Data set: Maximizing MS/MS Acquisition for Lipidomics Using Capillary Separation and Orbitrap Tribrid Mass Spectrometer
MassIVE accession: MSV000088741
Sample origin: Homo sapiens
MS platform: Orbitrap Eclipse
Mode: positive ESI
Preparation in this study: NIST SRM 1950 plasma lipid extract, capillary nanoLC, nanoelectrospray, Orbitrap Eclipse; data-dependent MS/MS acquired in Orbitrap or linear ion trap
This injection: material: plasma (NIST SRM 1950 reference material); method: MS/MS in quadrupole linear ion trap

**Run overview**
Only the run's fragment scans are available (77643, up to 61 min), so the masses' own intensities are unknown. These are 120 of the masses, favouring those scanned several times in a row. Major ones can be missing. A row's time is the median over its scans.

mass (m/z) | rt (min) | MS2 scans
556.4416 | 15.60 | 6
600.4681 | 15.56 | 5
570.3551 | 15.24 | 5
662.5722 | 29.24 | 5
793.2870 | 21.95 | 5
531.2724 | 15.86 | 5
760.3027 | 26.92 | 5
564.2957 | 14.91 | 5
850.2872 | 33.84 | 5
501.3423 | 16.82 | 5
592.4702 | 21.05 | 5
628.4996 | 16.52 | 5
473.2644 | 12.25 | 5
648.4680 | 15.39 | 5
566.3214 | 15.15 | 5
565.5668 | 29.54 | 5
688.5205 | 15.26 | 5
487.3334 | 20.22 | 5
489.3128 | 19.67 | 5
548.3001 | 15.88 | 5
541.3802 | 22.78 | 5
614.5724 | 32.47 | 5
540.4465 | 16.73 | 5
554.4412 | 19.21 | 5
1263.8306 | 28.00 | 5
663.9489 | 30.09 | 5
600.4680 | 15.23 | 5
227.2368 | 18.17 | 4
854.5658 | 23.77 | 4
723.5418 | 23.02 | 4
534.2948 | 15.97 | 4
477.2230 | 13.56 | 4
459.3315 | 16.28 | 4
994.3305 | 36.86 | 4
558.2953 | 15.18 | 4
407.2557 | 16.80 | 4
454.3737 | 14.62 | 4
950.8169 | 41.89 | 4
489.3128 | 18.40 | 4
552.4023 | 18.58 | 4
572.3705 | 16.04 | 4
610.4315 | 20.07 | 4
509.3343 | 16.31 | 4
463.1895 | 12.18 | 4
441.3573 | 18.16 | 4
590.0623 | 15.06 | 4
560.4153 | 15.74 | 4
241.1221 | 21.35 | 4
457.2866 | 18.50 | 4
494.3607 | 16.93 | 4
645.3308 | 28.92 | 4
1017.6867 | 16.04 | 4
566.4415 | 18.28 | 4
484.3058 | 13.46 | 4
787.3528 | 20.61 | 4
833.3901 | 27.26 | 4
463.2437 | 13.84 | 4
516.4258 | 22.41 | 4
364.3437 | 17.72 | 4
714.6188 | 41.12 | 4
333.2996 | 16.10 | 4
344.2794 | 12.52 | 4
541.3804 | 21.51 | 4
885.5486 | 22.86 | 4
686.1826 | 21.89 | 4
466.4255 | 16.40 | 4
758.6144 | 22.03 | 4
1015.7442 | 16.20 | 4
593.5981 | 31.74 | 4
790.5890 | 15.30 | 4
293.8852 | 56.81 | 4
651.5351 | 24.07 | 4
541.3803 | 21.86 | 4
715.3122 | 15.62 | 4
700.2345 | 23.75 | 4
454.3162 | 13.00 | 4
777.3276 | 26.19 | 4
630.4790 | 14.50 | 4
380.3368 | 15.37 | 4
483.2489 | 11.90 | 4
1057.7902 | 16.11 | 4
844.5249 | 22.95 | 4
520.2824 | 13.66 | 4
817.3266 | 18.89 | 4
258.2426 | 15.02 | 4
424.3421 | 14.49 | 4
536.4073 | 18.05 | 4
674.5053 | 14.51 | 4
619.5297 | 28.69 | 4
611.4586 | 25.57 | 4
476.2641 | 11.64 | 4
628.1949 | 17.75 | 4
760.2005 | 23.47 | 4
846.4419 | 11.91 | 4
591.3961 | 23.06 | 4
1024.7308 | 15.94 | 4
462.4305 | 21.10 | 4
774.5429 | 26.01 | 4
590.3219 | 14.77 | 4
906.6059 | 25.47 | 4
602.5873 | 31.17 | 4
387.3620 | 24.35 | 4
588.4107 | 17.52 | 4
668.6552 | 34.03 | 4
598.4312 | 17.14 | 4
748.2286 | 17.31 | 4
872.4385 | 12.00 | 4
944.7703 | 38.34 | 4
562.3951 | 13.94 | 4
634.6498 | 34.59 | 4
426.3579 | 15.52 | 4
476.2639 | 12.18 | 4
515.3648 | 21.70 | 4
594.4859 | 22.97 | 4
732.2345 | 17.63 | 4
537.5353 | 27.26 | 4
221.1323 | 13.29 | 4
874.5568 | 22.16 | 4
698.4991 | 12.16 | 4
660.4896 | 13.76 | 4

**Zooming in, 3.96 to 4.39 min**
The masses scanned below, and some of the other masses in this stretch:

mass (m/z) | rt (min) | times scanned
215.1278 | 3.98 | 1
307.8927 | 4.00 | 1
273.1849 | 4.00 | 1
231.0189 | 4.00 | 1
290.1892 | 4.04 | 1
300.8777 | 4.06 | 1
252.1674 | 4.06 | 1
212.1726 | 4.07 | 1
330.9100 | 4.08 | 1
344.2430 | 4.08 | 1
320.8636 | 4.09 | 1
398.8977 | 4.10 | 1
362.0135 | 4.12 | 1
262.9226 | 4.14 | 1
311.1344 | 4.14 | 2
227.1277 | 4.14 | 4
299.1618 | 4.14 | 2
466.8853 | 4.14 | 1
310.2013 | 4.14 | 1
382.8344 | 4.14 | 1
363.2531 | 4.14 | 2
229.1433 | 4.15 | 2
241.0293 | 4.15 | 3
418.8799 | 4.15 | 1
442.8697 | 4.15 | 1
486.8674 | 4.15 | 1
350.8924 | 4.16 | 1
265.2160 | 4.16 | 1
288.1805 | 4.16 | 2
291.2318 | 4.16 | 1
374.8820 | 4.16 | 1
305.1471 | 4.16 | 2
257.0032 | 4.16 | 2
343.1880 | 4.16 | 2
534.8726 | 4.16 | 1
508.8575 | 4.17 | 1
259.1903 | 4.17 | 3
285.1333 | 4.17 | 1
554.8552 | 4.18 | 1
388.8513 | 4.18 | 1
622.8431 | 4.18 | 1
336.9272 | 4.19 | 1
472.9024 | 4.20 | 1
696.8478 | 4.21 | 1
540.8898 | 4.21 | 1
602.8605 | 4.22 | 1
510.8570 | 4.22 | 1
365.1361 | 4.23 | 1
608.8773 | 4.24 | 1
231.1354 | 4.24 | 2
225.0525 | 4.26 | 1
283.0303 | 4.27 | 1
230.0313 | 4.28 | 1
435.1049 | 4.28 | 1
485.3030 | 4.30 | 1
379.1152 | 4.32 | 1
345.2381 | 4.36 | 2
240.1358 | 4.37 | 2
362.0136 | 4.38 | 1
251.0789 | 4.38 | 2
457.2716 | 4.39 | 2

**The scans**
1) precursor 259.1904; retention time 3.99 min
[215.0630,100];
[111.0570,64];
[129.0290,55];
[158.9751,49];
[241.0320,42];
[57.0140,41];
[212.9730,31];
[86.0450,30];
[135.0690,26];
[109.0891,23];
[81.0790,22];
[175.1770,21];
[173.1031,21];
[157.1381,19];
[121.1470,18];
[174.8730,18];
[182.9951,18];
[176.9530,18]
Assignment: No confident match or formula.

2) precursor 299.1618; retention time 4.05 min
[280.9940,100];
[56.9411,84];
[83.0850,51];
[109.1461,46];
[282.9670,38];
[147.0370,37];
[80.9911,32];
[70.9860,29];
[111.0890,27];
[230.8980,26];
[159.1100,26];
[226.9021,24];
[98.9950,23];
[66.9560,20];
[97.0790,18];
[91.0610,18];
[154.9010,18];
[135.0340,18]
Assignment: Best ion formula, uncertain: C17H24NaO3+. This ion alone may not settle the call.

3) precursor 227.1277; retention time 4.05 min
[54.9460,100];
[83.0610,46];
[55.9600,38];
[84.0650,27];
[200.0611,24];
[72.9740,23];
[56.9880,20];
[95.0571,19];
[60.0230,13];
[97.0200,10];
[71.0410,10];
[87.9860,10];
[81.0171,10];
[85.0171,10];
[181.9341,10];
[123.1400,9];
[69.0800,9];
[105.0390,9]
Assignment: The ion is C12H19O4+. This scan alone may not settle the call. Much of the strong signal is not assigned to this ion.

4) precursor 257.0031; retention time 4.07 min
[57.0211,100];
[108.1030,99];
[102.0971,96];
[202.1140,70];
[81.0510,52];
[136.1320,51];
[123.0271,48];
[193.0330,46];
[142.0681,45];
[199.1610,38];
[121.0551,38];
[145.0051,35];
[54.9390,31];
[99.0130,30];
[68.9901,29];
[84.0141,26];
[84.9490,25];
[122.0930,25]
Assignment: Best ion formula, uncertain: C12H10KO2S+. This ion alone may not settle the call. Much of the strong signal is not assigned to this ion.

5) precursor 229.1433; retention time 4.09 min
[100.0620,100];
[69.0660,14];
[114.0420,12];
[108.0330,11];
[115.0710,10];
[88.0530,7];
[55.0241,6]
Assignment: Best ion formula, uncertain: C12H21O4+. This ion alone may not settle the call. Much of the strong signal is not assigned to this ion.

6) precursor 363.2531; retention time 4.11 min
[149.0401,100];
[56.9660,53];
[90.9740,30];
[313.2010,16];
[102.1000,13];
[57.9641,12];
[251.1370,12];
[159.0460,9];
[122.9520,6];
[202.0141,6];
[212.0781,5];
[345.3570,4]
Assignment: Best ion formula, uncertain: C22H35O4+.

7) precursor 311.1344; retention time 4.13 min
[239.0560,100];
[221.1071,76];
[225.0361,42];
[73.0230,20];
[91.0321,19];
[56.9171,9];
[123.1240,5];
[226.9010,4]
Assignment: Likely siloxane background ion. This scan alone may not settle the call. Estimated probability 0.93.

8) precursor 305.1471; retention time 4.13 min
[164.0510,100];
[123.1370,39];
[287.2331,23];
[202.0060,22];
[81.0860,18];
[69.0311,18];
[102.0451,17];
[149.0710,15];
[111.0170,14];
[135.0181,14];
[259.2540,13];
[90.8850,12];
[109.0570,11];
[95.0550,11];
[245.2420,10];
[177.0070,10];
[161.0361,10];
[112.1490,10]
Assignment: Best ion formula, uncertain: C14H22N2NaO4+. This ion alone may not settle the call.

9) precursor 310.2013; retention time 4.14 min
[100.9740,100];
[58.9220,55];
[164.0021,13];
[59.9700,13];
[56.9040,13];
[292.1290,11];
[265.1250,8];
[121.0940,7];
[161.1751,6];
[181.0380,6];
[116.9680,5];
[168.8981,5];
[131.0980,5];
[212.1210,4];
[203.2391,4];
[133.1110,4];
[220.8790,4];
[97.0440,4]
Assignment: Best ion formula, uncertain: C17H28NO4+. Much of the strong signal is not assigned to this ion.

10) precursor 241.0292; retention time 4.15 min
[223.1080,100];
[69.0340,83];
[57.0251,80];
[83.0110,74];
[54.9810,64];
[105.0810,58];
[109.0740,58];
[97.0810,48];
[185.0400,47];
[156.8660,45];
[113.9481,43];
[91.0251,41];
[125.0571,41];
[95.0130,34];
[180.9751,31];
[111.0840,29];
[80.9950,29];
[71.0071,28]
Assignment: Best ion formula, uncertain: C12H10NaO2S+. This ion alone may not settle the call.

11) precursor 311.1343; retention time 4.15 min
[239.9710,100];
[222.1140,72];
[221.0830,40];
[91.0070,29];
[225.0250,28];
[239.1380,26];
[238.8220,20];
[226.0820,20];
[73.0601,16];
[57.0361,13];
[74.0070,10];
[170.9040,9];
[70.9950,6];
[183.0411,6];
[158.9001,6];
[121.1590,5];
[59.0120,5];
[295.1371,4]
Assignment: Likely siloxane background ion. This scan alone may not settle the call. Estimated probability 0.93.

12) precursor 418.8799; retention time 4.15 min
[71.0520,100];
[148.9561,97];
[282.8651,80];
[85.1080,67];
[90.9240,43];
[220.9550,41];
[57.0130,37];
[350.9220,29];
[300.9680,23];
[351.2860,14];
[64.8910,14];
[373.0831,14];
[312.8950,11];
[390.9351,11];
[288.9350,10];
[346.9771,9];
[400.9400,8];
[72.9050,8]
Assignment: Likely inorganic or metal-containing ion. Estimated probability 0.65.

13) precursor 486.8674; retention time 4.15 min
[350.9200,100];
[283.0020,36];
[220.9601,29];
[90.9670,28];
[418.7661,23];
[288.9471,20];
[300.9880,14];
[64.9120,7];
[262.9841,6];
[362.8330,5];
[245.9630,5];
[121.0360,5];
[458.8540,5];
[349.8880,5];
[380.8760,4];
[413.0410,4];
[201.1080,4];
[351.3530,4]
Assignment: Likely inorganic or metal-containing ion. Estimated probability 0.65.

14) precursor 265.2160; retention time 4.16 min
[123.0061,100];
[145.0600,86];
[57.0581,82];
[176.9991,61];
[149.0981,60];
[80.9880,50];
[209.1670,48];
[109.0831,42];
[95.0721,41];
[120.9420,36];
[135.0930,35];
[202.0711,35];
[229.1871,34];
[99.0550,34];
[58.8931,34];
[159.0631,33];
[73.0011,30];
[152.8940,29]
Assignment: Not annotated.

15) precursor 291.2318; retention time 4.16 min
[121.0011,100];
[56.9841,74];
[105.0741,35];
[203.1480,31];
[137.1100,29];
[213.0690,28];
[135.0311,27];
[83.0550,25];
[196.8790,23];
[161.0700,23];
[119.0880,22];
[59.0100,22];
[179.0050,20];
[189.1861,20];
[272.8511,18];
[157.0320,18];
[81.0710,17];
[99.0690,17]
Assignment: Best ion formula, uncertain: C19H31O2+. Much of the strong signal is not assigned to this ion.

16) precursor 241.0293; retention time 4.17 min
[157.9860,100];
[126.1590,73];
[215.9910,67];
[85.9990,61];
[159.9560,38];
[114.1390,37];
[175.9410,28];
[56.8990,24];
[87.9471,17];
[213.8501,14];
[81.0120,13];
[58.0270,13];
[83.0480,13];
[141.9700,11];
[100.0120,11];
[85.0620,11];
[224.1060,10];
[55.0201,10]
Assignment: Best ion formula, uncertain: C12H10NaO2S+. This ion alone may not settle the call. Much of the strong signal is not assigned to this ion.

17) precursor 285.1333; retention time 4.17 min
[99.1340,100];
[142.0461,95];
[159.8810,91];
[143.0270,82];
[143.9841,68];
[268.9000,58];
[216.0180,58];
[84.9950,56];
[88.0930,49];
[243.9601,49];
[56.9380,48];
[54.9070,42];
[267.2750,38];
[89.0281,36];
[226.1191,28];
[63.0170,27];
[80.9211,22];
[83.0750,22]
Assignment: Unknown.

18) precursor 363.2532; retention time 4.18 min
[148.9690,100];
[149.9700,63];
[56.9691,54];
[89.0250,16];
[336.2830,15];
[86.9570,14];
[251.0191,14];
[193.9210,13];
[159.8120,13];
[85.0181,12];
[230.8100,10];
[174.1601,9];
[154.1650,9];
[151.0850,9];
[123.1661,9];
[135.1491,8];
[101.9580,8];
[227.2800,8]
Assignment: Best ion formula, uncertain: C22H35O4+. Much of the strong signal is not assigned to this ion.

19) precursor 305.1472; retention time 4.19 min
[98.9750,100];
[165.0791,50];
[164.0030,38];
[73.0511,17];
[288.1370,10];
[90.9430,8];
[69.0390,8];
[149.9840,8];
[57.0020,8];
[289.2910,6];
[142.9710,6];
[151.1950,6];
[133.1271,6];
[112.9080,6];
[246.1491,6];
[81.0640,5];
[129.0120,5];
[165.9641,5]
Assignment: Best ion formula, uncertain: C14H22N2NaO4+. This ion alone may not settle the call. Much of the strong signal is not assigned to this ion.

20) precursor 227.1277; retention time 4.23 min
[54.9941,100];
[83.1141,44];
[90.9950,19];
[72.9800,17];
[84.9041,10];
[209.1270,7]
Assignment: The ion is C12H19O4+. This scan alone may not settle the call. Much of the strong signal is not assigned to this ion.

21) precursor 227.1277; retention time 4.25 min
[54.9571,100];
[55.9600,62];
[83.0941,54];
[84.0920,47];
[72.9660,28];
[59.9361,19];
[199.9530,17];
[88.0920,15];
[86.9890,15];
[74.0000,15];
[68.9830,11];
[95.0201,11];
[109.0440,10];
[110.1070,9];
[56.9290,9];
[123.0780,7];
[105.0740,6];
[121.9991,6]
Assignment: The ion is C12H19O4+. This scan alone may not settle the call. Much of the strong signal is not assigned to this ion.

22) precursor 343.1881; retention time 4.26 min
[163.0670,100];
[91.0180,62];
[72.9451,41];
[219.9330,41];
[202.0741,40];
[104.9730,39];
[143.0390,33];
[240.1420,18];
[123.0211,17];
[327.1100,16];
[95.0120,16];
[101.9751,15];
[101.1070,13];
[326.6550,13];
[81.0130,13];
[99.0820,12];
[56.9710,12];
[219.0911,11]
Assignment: No confident match or formula.

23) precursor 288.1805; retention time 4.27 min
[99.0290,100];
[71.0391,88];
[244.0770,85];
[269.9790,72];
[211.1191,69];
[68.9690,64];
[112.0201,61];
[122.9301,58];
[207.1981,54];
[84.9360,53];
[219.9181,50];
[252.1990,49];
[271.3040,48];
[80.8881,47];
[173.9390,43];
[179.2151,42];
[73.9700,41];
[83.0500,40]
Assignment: Best ion formula, uncertain: C14H26NO5+. Much of the strong signal is not assigned to this ion.

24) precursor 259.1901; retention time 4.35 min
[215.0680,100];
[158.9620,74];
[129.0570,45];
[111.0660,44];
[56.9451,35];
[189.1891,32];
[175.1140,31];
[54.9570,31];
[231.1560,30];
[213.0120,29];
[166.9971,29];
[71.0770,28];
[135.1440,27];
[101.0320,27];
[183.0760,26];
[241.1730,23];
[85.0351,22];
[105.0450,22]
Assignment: Unassigned.

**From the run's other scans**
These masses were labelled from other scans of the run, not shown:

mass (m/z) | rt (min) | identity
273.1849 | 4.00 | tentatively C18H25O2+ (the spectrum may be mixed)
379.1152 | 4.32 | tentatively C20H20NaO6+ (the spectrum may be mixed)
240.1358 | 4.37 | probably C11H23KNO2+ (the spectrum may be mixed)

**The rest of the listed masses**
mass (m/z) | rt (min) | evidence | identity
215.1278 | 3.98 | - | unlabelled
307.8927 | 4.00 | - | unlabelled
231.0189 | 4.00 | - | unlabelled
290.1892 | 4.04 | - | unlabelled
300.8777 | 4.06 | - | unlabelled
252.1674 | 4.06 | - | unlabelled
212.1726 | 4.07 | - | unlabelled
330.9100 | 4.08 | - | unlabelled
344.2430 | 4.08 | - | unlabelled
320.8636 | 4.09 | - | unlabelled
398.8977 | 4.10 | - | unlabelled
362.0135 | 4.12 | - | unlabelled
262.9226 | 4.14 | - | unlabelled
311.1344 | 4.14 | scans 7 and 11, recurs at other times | probably a siloxane background ion (perhaps background, or a peak's tail)
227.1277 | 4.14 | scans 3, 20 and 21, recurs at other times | probably C12H19O4+ (the spectrum may be mixed) (perhaps background, or a peak's tail)
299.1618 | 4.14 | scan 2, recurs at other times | tentatively C17H24NaO3+ (perhaps background, or a peak's tail)
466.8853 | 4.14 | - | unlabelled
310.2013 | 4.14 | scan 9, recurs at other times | tentatively C17H28NO4+ (the spectrum may be mixed) (perhaps background, or a peak's tail)
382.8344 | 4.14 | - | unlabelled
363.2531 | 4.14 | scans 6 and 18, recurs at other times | tentatively C22H35O4+ (perhaps background, or a peak's tail)
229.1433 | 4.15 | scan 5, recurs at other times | tentatively C12H21O4+ (the spectrum may be mixed) (perhaps background, or a peak's tail)
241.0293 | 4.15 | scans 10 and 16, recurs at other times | tentatively C12H10NaO2S+ (perhaps background, or a peak's tail)
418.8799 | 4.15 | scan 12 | probably an inorganic or metal-containing ion
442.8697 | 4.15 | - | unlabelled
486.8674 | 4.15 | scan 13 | probably an inorganic or metal-containing ion
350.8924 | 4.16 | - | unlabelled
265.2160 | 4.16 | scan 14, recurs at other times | unlabelled (perhaps background, or a peak's tail)
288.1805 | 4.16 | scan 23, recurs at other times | tentatively C14H26NO5+ (the spectrum may be mixed) (perhaps background, or a peak's tail)
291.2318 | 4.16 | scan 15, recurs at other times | tentatively C19H31O2+ (the spectrum may be mixed) (perhaps background, or a peak's tail)
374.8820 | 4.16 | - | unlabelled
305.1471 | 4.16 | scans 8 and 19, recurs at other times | tentatively C14H22N2NaO4+ (perhaps background, or a peak's tail)
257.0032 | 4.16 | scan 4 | tentatively C12H10KO2S+ (the spectrum may be mixed)
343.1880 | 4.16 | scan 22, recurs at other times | unlabelled (perhaps background, or a peak's tail)
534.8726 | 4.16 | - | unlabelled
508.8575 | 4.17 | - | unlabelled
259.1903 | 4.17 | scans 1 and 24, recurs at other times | unlabelled (perhaps background, or a peak's tail)
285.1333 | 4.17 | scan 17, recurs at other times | unlabelled (perhaps background, or a peak's tail)
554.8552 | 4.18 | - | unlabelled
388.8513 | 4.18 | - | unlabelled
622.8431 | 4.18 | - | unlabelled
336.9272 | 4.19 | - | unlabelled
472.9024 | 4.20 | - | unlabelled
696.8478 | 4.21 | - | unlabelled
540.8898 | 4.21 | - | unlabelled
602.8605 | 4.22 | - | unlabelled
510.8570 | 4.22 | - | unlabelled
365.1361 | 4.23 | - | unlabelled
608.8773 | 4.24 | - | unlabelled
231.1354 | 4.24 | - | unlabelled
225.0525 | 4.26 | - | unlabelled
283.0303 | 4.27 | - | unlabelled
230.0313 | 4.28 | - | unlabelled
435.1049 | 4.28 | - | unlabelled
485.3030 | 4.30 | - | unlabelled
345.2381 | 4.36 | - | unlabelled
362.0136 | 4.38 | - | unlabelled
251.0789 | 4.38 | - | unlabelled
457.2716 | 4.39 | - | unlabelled